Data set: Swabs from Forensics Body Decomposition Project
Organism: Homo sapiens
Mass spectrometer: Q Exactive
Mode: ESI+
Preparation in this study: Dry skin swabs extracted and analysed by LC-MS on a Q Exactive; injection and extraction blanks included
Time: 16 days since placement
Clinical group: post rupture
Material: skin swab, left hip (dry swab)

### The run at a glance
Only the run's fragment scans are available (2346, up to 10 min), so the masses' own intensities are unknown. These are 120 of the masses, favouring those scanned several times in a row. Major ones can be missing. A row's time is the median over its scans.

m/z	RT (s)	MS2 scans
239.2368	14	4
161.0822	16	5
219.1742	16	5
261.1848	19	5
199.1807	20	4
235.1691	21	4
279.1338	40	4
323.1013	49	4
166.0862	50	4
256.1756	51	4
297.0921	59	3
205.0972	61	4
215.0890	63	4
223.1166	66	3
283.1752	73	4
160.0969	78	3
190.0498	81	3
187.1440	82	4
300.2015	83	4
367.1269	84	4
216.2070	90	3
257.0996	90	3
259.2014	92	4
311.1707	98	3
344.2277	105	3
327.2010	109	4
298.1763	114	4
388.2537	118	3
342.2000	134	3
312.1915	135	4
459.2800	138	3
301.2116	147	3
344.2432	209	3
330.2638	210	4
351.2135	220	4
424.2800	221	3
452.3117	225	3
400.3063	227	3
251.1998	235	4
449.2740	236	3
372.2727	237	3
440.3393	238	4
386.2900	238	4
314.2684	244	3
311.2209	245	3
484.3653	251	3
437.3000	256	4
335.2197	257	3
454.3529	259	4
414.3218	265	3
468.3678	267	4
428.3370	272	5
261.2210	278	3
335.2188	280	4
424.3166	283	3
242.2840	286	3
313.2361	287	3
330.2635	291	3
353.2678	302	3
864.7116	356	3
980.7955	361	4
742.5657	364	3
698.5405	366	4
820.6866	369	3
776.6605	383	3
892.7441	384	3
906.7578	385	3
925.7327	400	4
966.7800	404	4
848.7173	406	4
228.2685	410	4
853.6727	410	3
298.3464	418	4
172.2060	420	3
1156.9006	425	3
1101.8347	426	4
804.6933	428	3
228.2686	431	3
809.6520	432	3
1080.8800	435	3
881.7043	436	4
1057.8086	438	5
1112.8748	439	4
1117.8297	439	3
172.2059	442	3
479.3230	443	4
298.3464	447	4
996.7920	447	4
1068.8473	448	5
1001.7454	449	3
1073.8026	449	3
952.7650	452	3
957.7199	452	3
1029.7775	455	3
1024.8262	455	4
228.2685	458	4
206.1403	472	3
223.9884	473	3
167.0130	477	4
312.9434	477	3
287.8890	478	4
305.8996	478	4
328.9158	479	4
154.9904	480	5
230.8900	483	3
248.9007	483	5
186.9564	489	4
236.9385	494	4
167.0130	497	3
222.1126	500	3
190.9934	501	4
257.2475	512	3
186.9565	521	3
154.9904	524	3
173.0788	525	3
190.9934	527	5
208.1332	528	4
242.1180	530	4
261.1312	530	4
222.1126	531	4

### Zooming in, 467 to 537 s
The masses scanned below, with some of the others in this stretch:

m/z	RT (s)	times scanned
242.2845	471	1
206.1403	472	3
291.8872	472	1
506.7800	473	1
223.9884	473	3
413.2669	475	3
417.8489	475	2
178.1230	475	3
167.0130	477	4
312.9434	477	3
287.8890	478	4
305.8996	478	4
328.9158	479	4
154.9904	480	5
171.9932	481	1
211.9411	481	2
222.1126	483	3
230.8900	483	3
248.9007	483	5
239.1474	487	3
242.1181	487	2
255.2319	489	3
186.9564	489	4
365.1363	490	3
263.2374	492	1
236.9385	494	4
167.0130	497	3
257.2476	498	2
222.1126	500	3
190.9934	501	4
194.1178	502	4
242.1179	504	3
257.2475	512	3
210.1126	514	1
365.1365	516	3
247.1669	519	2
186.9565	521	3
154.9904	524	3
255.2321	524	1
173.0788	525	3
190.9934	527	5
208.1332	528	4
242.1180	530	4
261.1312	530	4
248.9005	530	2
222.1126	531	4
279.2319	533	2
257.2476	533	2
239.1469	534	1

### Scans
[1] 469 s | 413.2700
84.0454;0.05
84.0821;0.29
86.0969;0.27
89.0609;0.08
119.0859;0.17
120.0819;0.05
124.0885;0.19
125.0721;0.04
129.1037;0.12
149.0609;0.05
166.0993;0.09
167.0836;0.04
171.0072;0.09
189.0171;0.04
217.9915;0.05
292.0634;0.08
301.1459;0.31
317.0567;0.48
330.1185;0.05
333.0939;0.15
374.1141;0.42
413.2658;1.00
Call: Fragments with one fitting formula: 120.0819 C8H10N+, 119.0859 C9H11+, 86.0969 C5H12N+, 84.0454 C4H6NO+. Possible markers: 86.0969 (leucine or isoleucine immonium).

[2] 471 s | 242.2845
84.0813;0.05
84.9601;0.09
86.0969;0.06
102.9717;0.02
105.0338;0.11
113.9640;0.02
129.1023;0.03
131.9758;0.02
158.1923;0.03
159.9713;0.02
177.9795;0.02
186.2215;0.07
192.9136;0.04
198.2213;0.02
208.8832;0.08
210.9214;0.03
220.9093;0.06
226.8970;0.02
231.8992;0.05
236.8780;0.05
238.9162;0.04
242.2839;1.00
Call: Tentative composition C16H36N+.

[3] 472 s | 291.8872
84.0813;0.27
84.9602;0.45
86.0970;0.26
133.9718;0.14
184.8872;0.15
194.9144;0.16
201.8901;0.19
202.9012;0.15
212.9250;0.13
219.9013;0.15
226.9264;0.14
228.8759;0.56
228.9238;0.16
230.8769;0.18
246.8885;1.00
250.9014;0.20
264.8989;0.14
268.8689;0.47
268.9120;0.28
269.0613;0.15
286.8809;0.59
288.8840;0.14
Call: Reads as inorganic or metal-containing ion. (p = 0.80)

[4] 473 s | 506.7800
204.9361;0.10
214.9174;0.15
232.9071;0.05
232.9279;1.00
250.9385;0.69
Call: Reads as inorganic or metal-containing ion. (p = 0.80)

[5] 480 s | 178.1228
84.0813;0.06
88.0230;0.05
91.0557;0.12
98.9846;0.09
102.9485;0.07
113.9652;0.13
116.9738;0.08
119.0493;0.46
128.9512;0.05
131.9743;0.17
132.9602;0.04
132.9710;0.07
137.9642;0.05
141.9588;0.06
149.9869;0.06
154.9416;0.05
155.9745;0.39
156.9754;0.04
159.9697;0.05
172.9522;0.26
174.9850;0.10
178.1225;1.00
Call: Tentative composition C11H16NO+.

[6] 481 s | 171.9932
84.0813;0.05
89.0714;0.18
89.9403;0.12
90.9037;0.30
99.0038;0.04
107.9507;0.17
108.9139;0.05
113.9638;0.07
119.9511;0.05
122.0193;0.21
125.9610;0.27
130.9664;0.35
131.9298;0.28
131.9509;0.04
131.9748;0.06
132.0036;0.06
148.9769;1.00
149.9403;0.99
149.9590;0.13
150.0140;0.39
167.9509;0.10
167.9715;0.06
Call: Reads as inorganic or metal-containing ion. (p = 0.80)

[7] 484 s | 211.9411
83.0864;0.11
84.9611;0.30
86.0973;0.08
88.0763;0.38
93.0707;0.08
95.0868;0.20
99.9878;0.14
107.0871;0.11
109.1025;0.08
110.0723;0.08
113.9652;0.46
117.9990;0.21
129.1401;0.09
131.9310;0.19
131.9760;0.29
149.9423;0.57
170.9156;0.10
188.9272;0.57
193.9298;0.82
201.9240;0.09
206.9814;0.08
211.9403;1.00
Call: Reads as inorganic or metal-containing ion. (p = 0.80)

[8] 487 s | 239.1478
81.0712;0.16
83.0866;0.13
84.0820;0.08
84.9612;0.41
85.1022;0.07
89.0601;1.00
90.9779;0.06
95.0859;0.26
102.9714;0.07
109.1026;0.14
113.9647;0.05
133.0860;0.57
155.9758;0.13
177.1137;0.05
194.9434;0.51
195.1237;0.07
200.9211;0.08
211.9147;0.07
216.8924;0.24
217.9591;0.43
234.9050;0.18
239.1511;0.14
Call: [M+H]+ of C10H22O6; probably pentaethylene glycol, OCCOCCOCCOCCOCCO or a near isomer.

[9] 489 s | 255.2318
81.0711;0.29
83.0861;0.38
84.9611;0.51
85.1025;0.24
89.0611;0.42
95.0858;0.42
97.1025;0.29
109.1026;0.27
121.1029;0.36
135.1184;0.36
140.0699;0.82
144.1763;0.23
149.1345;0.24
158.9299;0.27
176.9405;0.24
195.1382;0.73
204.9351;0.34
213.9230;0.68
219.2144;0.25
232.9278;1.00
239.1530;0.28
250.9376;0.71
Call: Ion formula C16H31O2+; adduct and structure open. A better scan would help confirm this. Some main peaks are unassigned, so the spectrum may be mixed.

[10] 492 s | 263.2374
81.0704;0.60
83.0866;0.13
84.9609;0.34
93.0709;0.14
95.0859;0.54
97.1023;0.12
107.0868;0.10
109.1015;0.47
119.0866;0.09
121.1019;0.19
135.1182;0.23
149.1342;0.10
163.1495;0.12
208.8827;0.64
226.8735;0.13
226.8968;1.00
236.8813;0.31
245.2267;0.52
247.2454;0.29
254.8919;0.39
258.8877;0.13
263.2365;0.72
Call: Ion formula C18H31O+; adduct and structure open. A better scan would help confirm this.

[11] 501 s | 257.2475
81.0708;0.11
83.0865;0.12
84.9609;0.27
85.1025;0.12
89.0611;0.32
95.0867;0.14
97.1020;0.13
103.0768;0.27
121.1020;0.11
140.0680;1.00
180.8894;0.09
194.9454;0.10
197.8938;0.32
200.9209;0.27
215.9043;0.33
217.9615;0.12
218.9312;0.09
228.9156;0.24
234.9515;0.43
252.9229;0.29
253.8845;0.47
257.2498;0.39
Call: Tentative composition C16H33O2+. Some main peaks are unassigned, so the spectrum may be mixed.

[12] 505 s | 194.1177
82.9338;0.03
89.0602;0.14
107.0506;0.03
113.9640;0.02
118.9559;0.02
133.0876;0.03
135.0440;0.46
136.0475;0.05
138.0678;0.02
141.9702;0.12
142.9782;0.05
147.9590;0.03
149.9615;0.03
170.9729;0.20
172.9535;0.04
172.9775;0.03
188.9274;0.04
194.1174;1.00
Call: Ion formula C11H16NO2+; adduct and structure open. (p = 0.90).
Assigned peaks:
  194.1174: C11H16NO2+ precursor
  135.0440: C8H7O2+ (loss of C3H9N)

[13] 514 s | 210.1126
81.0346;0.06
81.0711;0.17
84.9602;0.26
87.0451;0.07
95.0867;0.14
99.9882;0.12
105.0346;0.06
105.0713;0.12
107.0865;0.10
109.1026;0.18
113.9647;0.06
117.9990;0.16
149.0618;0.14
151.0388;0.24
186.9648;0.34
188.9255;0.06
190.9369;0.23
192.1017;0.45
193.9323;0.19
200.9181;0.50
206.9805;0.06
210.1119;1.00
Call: Tentative composition C11H16NO3+. This spectrum alone may not be enough to confirm it.

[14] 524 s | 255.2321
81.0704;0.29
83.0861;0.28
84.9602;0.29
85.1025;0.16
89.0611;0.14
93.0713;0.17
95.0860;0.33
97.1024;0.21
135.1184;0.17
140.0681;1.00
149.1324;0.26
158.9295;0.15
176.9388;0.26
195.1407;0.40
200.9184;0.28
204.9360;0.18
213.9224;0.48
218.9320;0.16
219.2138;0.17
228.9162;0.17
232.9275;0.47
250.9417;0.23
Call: Tentative composition C16H31O2+. A better scan would help confirm this. Some main peaks are unassigned, so the spectrum may be mixed.

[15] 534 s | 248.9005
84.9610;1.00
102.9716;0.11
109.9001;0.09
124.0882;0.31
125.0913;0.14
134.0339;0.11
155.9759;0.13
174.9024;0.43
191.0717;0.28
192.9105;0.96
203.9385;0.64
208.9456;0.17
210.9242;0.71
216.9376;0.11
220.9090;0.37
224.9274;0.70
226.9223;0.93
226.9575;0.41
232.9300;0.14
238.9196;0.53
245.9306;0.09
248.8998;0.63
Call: Reads as inorganic or metal-containing ion. (p = 0.80)

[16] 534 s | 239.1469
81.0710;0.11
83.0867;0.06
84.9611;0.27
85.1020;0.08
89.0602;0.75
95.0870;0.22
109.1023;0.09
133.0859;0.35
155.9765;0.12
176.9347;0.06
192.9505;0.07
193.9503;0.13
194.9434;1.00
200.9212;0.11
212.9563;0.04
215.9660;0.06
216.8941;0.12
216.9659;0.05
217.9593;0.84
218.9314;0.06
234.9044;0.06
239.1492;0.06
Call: Ion formula C10H23O6+; adduct and structure open. Some main peaks are unassigned, so the spectrum may be mixed.

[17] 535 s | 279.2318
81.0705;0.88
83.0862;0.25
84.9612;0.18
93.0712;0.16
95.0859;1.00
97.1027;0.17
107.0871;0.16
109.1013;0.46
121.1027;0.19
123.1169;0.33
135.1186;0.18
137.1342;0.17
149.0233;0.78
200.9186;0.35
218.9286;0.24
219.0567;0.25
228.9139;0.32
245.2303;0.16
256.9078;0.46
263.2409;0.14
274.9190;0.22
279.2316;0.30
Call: Tentative composition C18H31O2+. A better scan would help confirm this.

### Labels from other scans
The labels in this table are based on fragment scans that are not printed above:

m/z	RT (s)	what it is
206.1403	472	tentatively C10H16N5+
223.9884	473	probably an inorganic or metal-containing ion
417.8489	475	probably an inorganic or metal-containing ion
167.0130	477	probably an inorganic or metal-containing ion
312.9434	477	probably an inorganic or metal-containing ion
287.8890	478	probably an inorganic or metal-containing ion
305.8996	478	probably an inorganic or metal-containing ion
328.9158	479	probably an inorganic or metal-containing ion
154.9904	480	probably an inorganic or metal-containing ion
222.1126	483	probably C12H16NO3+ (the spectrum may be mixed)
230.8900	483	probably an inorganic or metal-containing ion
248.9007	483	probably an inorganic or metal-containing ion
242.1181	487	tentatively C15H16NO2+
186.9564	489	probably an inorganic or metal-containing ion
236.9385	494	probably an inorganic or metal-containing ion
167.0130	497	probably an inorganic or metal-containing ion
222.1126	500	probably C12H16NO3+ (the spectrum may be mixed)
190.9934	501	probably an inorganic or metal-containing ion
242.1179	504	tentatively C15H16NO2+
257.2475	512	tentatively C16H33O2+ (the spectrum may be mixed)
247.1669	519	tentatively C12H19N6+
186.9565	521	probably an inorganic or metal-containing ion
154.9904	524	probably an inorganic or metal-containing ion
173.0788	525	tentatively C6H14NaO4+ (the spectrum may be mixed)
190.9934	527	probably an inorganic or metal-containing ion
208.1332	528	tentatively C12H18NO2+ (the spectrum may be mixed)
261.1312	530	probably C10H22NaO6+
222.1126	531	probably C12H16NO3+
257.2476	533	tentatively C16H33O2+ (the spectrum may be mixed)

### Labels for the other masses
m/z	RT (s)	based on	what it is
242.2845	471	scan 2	tentatively C16H36N+
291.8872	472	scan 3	probably an inorganic or metal-containing ion
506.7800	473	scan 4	probably an inorganic or metal-containing ion
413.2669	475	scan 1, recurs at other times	unlabelled (perhaps background, or a peak's tail)
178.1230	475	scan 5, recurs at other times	tentatively C11H16NO+ (perhaps background, or a peak's tail)
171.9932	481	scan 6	probably an inorganic or metal-containing ion
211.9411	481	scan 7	probably an inorganic or metal-containing ion
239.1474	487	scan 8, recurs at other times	likely pentaethylene glycol or an isomer, C10H22O6 [M+H]+, usually a lab contaminant (perhaps background, or a peak's tail)
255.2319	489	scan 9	probably C16H31O2+ (the spectrum may be mixed)
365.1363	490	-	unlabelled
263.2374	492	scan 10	probably C18H31O+
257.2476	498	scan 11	tentatively C16H33O2+ (the spectrum may be mixed)
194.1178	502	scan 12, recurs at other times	C11H16NO2+ (perhaps background, or a peak's tail)
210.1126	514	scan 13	tentatively C11H16NO3+
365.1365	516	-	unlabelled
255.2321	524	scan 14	tentatively C16H31O2+ (the spectrum may be mixed)
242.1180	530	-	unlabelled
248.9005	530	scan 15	probably an inorganic or metal-containing ion
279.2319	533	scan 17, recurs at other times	tentatively C18H31O2+ (perhaps background, or a peak's tail)
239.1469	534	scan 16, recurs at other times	probably C10H23O6+ (the spectrum may be mixed) (perhaps background, or a peak's tail)